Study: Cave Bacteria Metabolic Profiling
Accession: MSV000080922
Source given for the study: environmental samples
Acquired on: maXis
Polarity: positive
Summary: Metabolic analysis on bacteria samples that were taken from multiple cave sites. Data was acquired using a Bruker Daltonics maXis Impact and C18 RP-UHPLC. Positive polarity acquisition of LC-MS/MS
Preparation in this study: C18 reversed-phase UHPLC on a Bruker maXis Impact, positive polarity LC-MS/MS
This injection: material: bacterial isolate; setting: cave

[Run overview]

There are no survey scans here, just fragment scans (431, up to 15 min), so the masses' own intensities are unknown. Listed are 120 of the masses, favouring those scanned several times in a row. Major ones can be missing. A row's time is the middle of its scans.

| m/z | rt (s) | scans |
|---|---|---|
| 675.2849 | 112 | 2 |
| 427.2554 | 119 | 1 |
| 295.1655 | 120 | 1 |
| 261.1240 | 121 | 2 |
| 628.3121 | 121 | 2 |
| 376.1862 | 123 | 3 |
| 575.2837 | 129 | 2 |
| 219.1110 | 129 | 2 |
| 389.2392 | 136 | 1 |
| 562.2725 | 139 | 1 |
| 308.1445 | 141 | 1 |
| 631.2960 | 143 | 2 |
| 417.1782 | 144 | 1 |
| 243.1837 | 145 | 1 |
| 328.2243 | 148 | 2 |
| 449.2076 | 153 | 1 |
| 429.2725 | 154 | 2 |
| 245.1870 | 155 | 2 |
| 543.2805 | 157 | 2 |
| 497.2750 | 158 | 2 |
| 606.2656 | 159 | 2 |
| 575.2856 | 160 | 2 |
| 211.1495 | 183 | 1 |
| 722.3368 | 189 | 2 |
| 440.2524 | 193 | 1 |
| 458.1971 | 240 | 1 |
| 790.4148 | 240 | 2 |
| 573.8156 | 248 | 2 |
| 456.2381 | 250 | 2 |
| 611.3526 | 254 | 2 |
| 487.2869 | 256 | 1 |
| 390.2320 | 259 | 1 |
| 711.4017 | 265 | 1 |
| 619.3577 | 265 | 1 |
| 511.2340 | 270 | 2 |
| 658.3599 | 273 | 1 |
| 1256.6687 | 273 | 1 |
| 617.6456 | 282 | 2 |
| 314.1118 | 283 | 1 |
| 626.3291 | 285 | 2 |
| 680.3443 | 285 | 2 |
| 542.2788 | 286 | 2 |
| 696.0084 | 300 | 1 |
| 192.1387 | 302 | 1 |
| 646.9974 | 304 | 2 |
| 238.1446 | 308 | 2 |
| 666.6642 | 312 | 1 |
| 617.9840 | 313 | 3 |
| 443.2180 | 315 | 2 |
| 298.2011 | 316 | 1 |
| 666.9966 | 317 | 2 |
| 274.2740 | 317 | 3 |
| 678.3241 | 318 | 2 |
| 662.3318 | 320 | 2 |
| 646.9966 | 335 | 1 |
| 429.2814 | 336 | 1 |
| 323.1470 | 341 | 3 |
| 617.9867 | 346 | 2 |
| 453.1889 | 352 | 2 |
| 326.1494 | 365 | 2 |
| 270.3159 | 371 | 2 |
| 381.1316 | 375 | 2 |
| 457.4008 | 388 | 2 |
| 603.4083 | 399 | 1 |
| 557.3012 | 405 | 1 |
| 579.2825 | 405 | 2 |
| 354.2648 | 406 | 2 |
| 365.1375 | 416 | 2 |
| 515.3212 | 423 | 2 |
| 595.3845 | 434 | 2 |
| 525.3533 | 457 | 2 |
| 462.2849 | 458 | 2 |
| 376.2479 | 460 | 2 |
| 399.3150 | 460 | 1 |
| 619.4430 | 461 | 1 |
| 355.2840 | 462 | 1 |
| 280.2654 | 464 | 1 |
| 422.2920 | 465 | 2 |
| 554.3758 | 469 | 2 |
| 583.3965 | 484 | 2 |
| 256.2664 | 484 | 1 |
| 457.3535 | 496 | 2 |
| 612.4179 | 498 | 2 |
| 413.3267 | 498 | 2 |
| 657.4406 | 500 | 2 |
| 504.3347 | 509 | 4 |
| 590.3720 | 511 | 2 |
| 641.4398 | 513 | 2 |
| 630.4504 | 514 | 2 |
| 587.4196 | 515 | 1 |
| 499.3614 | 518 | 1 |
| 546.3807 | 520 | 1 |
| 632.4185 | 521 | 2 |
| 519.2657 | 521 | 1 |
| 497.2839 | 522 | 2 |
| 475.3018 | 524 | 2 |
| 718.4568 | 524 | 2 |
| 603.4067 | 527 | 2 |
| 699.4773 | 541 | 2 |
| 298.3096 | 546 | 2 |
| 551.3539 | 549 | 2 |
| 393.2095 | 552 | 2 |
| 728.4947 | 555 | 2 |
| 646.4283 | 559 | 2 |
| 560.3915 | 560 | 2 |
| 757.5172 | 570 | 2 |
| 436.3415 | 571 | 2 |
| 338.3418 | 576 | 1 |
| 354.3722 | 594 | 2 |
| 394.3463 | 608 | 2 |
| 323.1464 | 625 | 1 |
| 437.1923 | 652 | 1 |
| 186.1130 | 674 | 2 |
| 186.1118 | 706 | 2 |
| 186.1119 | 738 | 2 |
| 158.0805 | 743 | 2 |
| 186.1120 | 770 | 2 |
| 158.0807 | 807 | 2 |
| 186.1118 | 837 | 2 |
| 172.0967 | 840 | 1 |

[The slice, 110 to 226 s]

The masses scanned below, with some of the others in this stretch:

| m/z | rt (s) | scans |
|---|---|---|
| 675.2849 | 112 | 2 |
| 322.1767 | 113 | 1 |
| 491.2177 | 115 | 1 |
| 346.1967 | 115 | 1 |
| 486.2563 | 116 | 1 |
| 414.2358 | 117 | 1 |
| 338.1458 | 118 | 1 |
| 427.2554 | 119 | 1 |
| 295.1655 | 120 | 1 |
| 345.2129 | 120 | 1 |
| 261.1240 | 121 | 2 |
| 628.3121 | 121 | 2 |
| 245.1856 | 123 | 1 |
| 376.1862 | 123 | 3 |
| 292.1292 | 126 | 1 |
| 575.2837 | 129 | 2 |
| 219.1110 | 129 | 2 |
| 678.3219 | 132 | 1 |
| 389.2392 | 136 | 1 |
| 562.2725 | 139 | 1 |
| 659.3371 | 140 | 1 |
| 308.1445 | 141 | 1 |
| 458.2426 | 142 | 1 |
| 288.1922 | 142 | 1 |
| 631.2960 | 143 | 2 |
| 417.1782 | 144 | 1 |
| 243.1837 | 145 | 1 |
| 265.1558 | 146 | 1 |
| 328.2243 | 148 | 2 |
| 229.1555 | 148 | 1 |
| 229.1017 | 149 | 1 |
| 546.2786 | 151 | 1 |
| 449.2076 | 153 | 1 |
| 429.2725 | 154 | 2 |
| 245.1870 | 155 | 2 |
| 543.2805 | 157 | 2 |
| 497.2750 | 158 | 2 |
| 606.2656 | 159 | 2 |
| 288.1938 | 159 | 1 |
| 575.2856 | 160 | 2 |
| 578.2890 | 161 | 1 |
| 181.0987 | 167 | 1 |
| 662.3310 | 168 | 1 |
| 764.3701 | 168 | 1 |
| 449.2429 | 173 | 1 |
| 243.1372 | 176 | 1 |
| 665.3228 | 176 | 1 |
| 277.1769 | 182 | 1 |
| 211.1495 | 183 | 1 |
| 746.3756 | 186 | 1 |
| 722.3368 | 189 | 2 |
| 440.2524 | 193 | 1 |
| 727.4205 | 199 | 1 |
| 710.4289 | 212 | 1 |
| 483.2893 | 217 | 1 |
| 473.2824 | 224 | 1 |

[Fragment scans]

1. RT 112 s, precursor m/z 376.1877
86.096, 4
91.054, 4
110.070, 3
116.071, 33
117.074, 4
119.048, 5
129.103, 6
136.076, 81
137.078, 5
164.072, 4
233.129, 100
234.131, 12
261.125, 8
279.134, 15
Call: Tentatively Pro-Tyr-Pro, O=C(NC(Cc1ccc(O)cc1)C(=O)N1CCCC1C(=O)O)C1CCCN1 or a related isomer (C19H25N3O5, [M+H]+). Estimated probability 0.63.
Fragment ions:
- 279.134 C14H19N2O4+
- 261.125 C14H17N2O3+
- 233.129 C13H17N2O2+
- 164.072 C9H10NO2+
- 136.076 C8H10NO+
- 129.103 C6H13N2O+
- 116.071 C5H10NO2+
- 86.096 C5H12N+

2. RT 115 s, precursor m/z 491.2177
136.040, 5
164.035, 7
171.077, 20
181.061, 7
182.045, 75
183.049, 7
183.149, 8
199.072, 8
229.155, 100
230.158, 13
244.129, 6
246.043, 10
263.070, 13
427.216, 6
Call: Likely formula C20H34N4O8S ([M+H]+, ion C20H35N4O8S+). Estimated probability 0.98. Class: Polypeptides.
Fragment ions:
- 246.043 C9H12NO5S+
- 244.129 C10H18N3O4+
- 229.155 C11H21N2O3+
- 199.072 C8H11N2O4+
- 183.149 C10H19N2O+
- 182.045 C8H8NO4+
- 181.061 C8H9N2O3+
- 171.077 C7H11N2O3+
- 164.035 C8H6NO3+
- 136.040 C7H6NO2+

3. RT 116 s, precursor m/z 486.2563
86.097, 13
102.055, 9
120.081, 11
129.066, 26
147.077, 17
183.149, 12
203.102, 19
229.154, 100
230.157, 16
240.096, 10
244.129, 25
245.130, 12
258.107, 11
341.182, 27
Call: Likely formula C21H35N5O8 ([M+H]+, ion C21H36N5O8+). Estimated probability 0.95.
Fragment ions:
- 341.182 C15H25N4O5+
- 244.129 C10H18N3O4+
- 229.154 C11H21N2O3+
- 203.102 C8H15N2O4+
- 183.149 C10H19N2O+
- 147.077 C5H11N2O3+
- 129.066 C5H9N2O2+
- 120.081 C8H10N+
- 102.055 C4H8NO2+
- 86.097 C5H12N+

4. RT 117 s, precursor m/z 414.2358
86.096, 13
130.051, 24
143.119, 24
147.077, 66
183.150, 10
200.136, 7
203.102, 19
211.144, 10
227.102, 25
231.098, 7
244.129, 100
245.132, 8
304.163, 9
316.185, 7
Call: Likely formula C18H31N5O6 ([M+H]+, ion C18H32N5O6+). Estimated probability 0.91.
Fragment ions:
- 316.185 C14H26N3O5+
- 244.129 C10H18N3O4+
- 231.098 C9H15N2O5+
- 227.102 C10H15N2O4+
- 211.144 C11H19N2O2+
- 203.102 C8H15N2O4+
- 183.150 C10H19N2O+
- 147.077 C5H11N2O3+
- 143.119 C7H15N2O+
- 130.051 C5H8NO3+
- 86.096 C5H12N+

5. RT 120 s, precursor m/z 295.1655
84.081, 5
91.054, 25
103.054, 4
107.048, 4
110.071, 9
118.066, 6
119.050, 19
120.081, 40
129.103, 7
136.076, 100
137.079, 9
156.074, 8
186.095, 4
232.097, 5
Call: Level 3: C15H22N2O4 | [M+H]+ | H-Tyr-Leu-OH or isomer | CC(C)CC(NC(=O)C(N)Cc1ccc(O)cc1)C(=O)O Alternative with the same formula: H-Tyr-Ile-OH (CCC(C)C(NC(=O)C(N)Cc1ccc(O)cc1)C(=O)O).
Fragment ions:
- 136.076 C8H10NO+
- 129.103 C6H13N2O+
- 120.081 C8H10N+
- 119.050 C8H7O+
- 91.054 C7H7+
- 84.081 C5H10N+

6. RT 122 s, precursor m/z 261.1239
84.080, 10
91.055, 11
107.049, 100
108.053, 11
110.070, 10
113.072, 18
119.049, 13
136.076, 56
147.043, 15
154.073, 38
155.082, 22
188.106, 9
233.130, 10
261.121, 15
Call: Tentative: cyclo(tyrosyl-prolyl) (C14H16N2O3, [M+H]+), O=C1NC(Cc2ccc(O)cc2)C(=O)N2CCCC12, or a close isomer.
Fragment ions:
- 261.121 C14H17N2O3+ precursor
- 233.130 C13H17N2O2+
- 188.106 C12H14NO+
- 155.082 C7H11N2O2+
- 147.043 C9H7O2+
- 136.076 C8H10NO+
- 119.049 C8H7O+
- 113.072 C5H9N2O+
- 107.049 C7H7O+
- 91.055 C7H7+

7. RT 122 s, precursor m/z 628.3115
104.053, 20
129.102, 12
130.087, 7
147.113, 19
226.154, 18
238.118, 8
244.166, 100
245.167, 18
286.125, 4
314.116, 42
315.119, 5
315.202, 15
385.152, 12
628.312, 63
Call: Likely formula C27H45N7O8S ([M+H]+, ion C27H46N7O8S+). Estimated probability 0.95.
Fragment ions:
- 628.312 C27H46N7O8S+ precursor
- 244.166 C11H22N3O3+
- 238.118 C11H16N3O3+
- 226.154 C11H20N3O2+
- 147.113 C6H15N2O2+
- 130.087 C6H12NO2+
- 129.102 C6H13N2O+
- 104.053 C4H10NS+
Chance of each structure for C27H45N7O8S [M+H]+:
- CSCCC(NC(=O)C(C)NC(=O)C1CCC(=O)N1)C(=O)NC(C)C(=O)N1CCCC1C(=O)NC(CCCCN)C(=O)O (in silico), p=0.20
- none of these, p=0.80

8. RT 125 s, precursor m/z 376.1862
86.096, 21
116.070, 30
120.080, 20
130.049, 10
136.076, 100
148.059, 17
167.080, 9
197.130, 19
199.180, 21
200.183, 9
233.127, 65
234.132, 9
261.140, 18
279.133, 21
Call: Tentatively Pro-Tyr-Pro, O=C(NC(Cc1ccc(O)cc1)C(=O)N1CCCC1C(=O)O)C1CCCN1 or a related isomer (C19H25N3O5, [M+H]+). A better scan would help confirm this. Estimated probability 0.57.
Fragment ions:
- 279.133 C14H19N2O4+
- 261.140 C18H17N2+
- 233.127 C13H17N2O2+
- 197.130 C10H17N2O2+
- 167.080 C8H11N2O2+
- 148.059 C5H10NO4+
- 136.076 C8H10NO+
- 130.049 C5H8NO3+
- 120.080 C8H10N+
- 116.070 C5H10NO2+
- 86.096 C5H12N+

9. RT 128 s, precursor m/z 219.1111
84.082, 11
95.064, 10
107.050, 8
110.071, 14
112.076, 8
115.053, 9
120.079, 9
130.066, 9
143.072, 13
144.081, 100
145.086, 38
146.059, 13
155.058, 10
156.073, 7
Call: Likely formula C12H14N2O2 ([M+H]+, ion C12H15N2O2+). A better scan would help confirm this. Estimated probability 0.77.
Fragment ions:
- 146.059 C9H8NO+
- 144.081 C10H10N+
- 130.066 C9H8N+
- 115.053 C9H7+
- 112.076 C6H10NO+
- 107.050 C7H7O+
- 84.082 C5H10N+

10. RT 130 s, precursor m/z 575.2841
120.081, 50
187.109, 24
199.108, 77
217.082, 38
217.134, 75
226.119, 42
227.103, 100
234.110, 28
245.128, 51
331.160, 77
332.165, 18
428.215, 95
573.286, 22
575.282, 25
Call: [M+H]+ of C27H38N6O8; probably NC(=O)CCC(NC(=O)C1CCCN1C(=O)C1CCCN1C(=O)C(N)Cc1ccccc1)C(=O)NC(CO)C(=O)O or a near isomer. Estimated probability 0.71.
Fragment ions:
- 575.282 C27H39N6O8+ precursor
- 245.128 C14H17N2O2+
- 234.110 C8H16N3O5+
- 226.119 C10H16N3O3+
- 217.134 C13H17N2O+
- 199.108 C9H15N2O3+
- 187.109 C8H15N2O3+
- 120.081 C8H10N+

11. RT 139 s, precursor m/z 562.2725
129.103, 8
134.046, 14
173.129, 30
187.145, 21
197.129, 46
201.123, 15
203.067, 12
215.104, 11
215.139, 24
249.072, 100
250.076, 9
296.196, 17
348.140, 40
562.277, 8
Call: Likely formula C23H39N5O11 ([M+H]+, ion C23H40N5O11+). Estimated probability 0.97.
Fragment ions:
- 562.277 C23H40N5O11+ precursor
- 215.139 C10H19N2O3+
- 215.104 C9H15N2O4+
- 203.067 C7H11N2O5+
- 201.123 C9H17N2O3+
- 197.129 C10H17N2O2+
- 187.145 C9H19N2O2+
- 173.129 C8H17N2O2+
- 129.103 C6H13N2O+

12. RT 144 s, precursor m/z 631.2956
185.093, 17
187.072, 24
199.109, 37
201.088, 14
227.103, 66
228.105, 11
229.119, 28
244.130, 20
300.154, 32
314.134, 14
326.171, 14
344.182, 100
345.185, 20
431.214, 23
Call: Likely formula C26H42N6O12 ([M+H]+, ion C26H43N6O12+). Estimated probability 0.94.
Fragment ions:
- 326.171 C15H24N3O5+
- 244.130 C10H18N3O4+
- 199.109 C9H15N2O3+
- 185.093 C8H13N2O3+

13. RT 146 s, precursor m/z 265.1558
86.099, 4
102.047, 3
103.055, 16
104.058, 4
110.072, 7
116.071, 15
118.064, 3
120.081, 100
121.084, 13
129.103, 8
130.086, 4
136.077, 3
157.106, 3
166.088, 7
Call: Likely formula C14H20N2O3 ([M+H]+, ion C14H21N2O3+). Estimated probability 0.94.
Fragment ions:
- 166.088 C9H12NO2+
- 129.103 C6H13N2O+
- 120.081 C8H10N+
- 116.071 C5H10NO2+
- 103.055 C8H7+

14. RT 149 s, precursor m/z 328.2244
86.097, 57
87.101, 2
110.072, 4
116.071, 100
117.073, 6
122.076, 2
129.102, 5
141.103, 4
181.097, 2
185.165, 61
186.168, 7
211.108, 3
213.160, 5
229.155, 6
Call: Likely formula C16H29N3O4 ([M+H]+, ion C16H30N3O4+). Estimated probability 0.99.
Fragment ions:
- 229.155 C11H21N2O3+
- 213.160 C11H21N2O2+
- 185.165 C10H21N2O+
- 129.102 C6H13N2O+
- 116.071 C5H10NO2+
- 86.097 C5H12N+
Chance of each structure for C16H29N3O4 [M+H]+:
- Val-Leu-Pro, CC(C)CC(NC(=O)C(N)C(C)C)C(=O)N1CCCC1C(=O)O, p=0.25
- Val-Ile-Pro, CCC(C)C(NC(=O)C(N)C(C)C)C(=O)N1CCCC1C(=O)O, p=0.10
- none of these, p=0.65

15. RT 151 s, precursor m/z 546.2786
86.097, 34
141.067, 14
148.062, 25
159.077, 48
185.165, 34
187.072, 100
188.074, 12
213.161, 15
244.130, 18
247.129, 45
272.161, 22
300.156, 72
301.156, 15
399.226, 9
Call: Likely formula C23H39N5O10 ([M+H]+, ion C23H40N5O10+). Estimated probability 0.99.
Fragment ions:
- 272.161 C12H22N3O4+
- 247.129 C10H19N2O5+
- 244.130 C10H18N3O4+
- 213.161 C11H21N2O2+
- 187.072 C7H11N2O4+
- 185.165 C10H21N2O+
- 159.077 C6H11N2O3+
- 141.067 C6H9N2O2+
- 86.097 C5H12N+

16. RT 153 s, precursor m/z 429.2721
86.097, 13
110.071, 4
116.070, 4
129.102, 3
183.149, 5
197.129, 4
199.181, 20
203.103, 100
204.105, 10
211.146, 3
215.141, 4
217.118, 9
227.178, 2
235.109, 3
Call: Likely formula C20H36N4O6 ([M+H]+, ion C20H37N4O6+). Estimated probability 0.95.
Fragment ions:
- 217.118 C9H17N2O4+
- 203.103 C8H15N2O4+
- 199.181 C11H23N2O+
- 197.129 C10H17N2O2+
- 183.149 C10H19N2O+
- 86.097 C5H12N+

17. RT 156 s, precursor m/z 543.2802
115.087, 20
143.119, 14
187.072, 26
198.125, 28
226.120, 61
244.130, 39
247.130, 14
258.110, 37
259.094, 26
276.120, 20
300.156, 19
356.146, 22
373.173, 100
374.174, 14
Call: Likely formula C23H38N6O9 ([M+H]+, ion C23H39N6O9+). Estimated probability 0.91.
Fragment ions:
- 300.156 C13H22N3O5+
- 258.110 C10H16N3O5+
- 244.130 C10H18N3O4+
- 226.120 C10H16N3O3+
- 198.125 C9H16N3O2+
- 143.119 C7H15N2O+
- 115.087 C5H11N2O+

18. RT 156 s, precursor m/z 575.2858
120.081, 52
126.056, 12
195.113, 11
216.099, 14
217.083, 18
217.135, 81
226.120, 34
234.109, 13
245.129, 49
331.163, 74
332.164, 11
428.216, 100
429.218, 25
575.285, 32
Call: [M+H]+ of C27H38N6O8; probably NC(=O)CCC(NC(=O)C1CCCN1C(=O)C1CCCN1C(=O)C(N)Cc1ccccc1)C(=O)NC(CO)C(=O)O or a near isomer. Estimated probability 0.76. Class: Polypeptides.
Fragment ions:
- 575.285 C27H39N6O8+ precursor
- 245.129 C14H17N2O2+
- 234.109 C8H16N3O5+
- 226.120 C10H16N3O3+
- 217.135 C13H17N2O+
- 216.099 C8H14N3O4+
- 195.113 C10H15N2O2+
- 126.056 C6H8NO2+
- 120.081 C8H10N+

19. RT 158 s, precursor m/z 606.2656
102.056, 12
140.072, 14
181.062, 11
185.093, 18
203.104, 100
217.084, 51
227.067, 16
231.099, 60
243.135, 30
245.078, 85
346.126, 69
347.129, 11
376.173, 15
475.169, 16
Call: Likely formula C24H39N5O13 ([M+H]+, ion C24H40N5O13+). Estimated probability 0.99.
Fragment ions:
- 346.126 C13H20N3O8+
- 231.099 C9H15N2O5+
- 227.067 C9H11N2O5+
- 203.104 C8H15N2O4+
- 185.093 C8H13N2O3+
- 181.062 C8H9N2O3+
- 140.072 C7H10NO2+
- 102.056 C4H8NO2+
Chance of each structure for C24H39N5O13 [M+H]+:
- CCC(C)C(NC(=O)C(CCC(=O)O)NC(=O)C(CC(=O)O)NC(=O)C(CCC(=O)O)NC(=O)C(N)C(C)O)C(=O)O (in silico), p=0.06
- CC(C)CC(NC(=O)C(CCC(=O)O)NC(=O)C(CC(=O)O)NC(=O)C(CCC(=O)O)NC(=O)C(N)C(C)O)C(=O)O (in silico), p=0.04
- none of these, p=0.90

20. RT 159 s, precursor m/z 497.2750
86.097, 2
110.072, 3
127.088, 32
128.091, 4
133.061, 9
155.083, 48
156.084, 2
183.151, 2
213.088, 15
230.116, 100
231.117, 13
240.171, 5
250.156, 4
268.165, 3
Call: Tentatively CCC(C)C(NC(=O)C1CCCN1C(=O)CN)C(=O)N1CCCC1C(=O)NC(CC(N)=O)C(=O)O or a related isomer (C22H36N6O7, [M+H]+). Estimated probability 0.52. Class: Polypeptides.
Fragment ions:
- 250.156 C13H20N3O2+
- 240.171 C12H22N3O2+
- 155.083 C7H11N2O2+
- 133.061 C4H9N2O3+
- 127.088 C6H11N2O+

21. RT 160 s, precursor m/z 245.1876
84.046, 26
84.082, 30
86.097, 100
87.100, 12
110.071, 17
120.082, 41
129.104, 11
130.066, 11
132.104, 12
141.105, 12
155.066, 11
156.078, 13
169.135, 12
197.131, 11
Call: Likely formula C12H24N2O3 ([M+H]+, ion C12H25N2O3+). A better scan would help confirm this. Estimated probability 0.76.
Fragment ions:
- 169.135 C9H17N2O+
- 130.066 C9H8N+
- 129.104 C6H13N2O+
- 120.082 C8H10N+
- 86.097 C5H12N+
- 84.082 C5H10N+
- 84.046 C4H6NO+
Chance of each structure for C12H24N2O3 [M+H]+:
- Leucylleucine, CC(C)CC(N)C(=O)NC(CC(C)C)C(=O)O, p=0.15
- H-Leu-Ile-OH, CCC(C)C(NC(=O)C(N)CC(C)C)C(=O)O, p=0.03
- none of these, p=0.82

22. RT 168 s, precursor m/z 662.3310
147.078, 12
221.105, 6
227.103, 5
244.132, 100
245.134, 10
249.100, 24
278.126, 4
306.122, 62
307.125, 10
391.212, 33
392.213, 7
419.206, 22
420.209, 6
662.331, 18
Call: Likely formula C29H43N9O9 ([M+H]+, ion C29H44N9O9+). Estimated probability 0.99.
Fragment ions:
- 662.331 C29H44N9O9+ precursor
- 147.078 C5H11N2O3+
Chance of each structure for C29H43N9O9 [M+H]+:
- CC(C)CC(NC(=O)CNC(=O)C(Cc1cnc[nH]1)NC(=O)C1CCC(=O)N1)C(=O)N1CCCC1C(=O)NC(CCC(N)=O)C(=O)O (in silico), p=0.12
- CCC(C)C(NC(=O)CNC(=O)C(Cc1cnc[nH]1)NC(=O)C1CCC(=O)N1)C(=O)N1CCCC1C(=O)NC(CCC(N)=O)C(=O)O (in silico), p=0.09
- none of these, p=0.79

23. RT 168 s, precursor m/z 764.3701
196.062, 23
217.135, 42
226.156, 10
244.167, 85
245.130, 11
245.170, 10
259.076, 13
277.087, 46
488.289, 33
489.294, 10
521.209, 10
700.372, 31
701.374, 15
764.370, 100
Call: Likely formula C35H53N7O10S ([M+H]+, ion C35H54N7O10S+). Estimated probability 0.95.
Fragment ions:
- 764.370 C35H54N7O10S+ precursor
- 226.156 C11H20N3O2+

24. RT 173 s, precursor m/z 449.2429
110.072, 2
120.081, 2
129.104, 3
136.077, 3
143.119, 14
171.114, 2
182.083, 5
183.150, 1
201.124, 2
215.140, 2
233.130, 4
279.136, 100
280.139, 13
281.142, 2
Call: Likely formula C22H32N4O6 ([M+H]+, ion C22H33N4O6+). Estimated probability 1.00.
Fragment ions:
- 182.083 C9H12NO3+
- 143.119 C7H15N2O+
Chance of each structure for C22H32N4O6 [M+H]+:
- CCC(C)C(NC(=O)CN)C(=O)N1CCCC1C(=O)NC(Cc1ccc(O)cc1)C(=O)O (in silico), p=0.17
- CC(N)C(=O)NC(C(=O)N1CCCC1C(=O)NC(Cc1ccc(O)cc1)C(=O)O)C(C)C (in silico), p=0.03
- CC(C)CC(NC(=O)CN)C(=O)N1CCCC1C(=O)NC(Cc1ccc(O)cc1)C(=O)O (in silico), p=0.03
- none of these, p=0.77

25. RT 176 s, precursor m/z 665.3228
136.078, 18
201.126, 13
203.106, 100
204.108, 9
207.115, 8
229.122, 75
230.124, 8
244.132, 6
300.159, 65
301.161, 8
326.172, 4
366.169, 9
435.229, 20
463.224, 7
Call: Likely formula C30H44N6O11 ([M+H]+, ion C30H45N6O11+). Estimated probability 0.95.
Fragment ions:
- 207.115 C16H15+
- 201.126 C14H17O+
- 136.078 C8H10NO+
Chance of each structure for C30H44N6O11 [M+H]+:
- CC(C)CC(N)C(=O)NC(CC(=O)O)C(=O)NC(C)C(=O)NC(Cc1ccc(O)cc1)C(=O)N1CCCC1C(=O)NC(CO)C(=O)O (in silico), p=0.10
- none of these, p=0.90

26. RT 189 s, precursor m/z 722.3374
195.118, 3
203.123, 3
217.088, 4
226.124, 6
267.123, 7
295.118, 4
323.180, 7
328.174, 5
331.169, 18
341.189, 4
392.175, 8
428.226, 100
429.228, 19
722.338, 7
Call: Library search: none. Candidate ion formulas, none certain: C36H52NO14+, score 0.17.

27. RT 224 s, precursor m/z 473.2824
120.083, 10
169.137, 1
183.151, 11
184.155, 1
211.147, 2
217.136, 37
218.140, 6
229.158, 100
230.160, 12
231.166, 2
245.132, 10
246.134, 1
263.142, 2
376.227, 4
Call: Likely formula C25H36N4O5 ([M+H]+, ion C25H37N4O5+). Estimated probability 0.99.
Fragment ions:
- 245.132 C19H17+
- 229.158 C16H21O+
- 183.151 C10H19N2O+
- 120.083 C8H10N+
Chance of each structure for C25H36N4O5 [M+H]+:
- CCC(C)C(NC(=O)C1CCCN1C(=O)C(Cc1ccccc1)NC(=O)C1CCCN1)C(=O)O (in silico), p=0.19
- CC(C)CC(NC(=O)C1CCCN1C(=O)C(Cc1ccccc1)NC(=O)C1CCCN1)C(=O)O (in silico), p=0.03
- none of these, p=0.78

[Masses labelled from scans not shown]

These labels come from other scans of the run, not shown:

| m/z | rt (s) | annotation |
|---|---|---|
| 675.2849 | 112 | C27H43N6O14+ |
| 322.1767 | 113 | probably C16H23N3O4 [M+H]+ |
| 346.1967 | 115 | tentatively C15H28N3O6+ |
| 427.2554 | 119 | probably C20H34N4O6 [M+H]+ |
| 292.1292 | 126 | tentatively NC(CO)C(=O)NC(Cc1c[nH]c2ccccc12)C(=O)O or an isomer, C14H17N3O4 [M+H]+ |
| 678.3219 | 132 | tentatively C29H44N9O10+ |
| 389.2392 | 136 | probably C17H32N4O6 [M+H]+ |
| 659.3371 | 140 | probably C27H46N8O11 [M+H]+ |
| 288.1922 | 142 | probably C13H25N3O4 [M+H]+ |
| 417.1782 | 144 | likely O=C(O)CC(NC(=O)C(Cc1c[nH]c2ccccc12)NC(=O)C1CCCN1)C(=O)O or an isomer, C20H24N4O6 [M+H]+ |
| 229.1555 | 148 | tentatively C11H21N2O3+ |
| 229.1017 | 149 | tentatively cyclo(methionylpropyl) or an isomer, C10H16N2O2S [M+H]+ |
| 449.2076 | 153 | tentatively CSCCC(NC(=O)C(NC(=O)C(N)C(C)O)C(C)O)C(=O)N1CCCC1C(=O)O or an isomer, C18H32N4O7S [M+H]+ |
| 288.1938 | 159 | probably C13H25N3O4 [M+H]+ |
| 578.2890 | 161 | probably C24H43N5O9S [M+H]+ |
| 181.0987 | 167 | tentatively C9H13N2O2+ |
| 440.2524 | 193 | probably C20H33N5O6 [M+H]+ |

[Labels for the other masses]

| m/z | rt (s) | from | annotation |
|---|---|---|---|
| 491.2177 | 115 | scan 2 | probably C20H34N4O8S [M+H]+ |
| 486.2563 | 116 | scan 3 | probably C21H35N5O8 [M+H]+ |
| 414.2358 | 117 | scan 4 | probably C18H31N5O6 [M+H]+ |
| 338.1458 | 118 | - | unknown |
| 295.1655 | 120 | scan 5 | tentatively H-Tyr-Leu-OH or an isomer, C15H22N2O4 [M+H]+ |
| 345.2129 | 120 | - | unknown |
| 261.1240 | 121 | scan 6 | tentatively cyclo(tyrosyl-prolyl) or an isomer, C14H16N2O3 [M+H]+ |
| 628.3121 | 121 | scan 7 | probably C27H45N7O8S [M+H]+ |
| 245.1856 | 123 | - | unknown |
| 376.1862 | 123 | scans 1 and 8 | tentatively Pro-Tyr-Pro or an isomer, C19H25N3O5 [M+H]+ |
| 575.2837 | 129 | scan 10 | likely NC(=O)CCC(NC(=O)C1CCCN1C(=O)C1CCCN1C(=O)C(N)Cc1ccccc1)C(=O)NC(CO)C(=O)O or an isomer, C27H38N6O8 [M+H]+ |
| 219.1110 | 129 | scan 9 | probably C12H14N2O2 [M+H]+ |
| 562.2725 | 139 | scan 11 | probably C23H39N5O11 [M+H]+ |
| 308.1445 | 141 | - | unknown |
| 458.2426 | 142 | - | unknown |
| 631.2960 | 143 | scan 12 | probably C26H42N6O12 [M+H]+ |
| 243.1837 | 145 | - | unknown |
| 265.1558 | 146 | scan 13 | probably C14H20N2O3 [M+H]+ |
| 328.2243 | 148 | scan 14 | probably C16H29N3O4 [M+H]+ |
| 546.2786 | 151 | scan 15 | probably C23H39N5O10 [M+H]+ |
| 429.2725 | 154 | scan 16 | probably C20H36N4O6 [M+H]+ |
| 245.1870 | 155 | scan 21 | probably C12H24N2O3 [M+H]+ |
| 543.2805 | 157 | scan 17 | probably C23H38N6O9 [M+H]+ |
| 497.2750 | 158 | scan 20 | tentatively CCC(C)C(NC(=O)C1CCCN1C(=O)CN)C(=O)N1CCCC1C(=O)NC(CC(N)=O)C(=O)O or an isomer, C22H36N6O7 [M+H]+ |
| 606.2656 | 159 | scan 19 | probably C24H39N5O13 [M+H]+ |
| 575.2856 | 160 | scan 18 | likely NC(=O)CCC(NC(=O)C1CCCN1C(=O)C1CCCN1C(=O)C(N)Cc1ccccc1)C(=O)NC(CO)C(=O)O or an isomer, C27H38N6O8 [M+H]+ |
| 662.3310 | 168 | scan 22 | probably C29H43N9O9 [M+H]+ |
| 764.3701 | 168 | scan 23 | probably C35H53N7O10S [M+H]+ |
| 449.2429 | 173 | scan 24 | probably C22H32N4O6 [M+H]+ |
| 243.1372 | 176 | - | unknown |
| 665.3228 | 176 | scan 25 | probably C30H44N6O11 [M+H]+ |
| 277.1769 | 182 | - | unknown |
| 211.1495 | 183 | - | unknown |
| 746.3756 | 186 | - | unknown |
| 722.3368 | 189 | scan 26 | unknown |
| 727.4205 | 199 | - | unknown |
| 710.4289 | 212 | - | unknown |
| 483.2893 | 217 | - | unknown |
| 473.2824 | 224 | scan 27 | probably C25H36N4O5 [M+H]+ |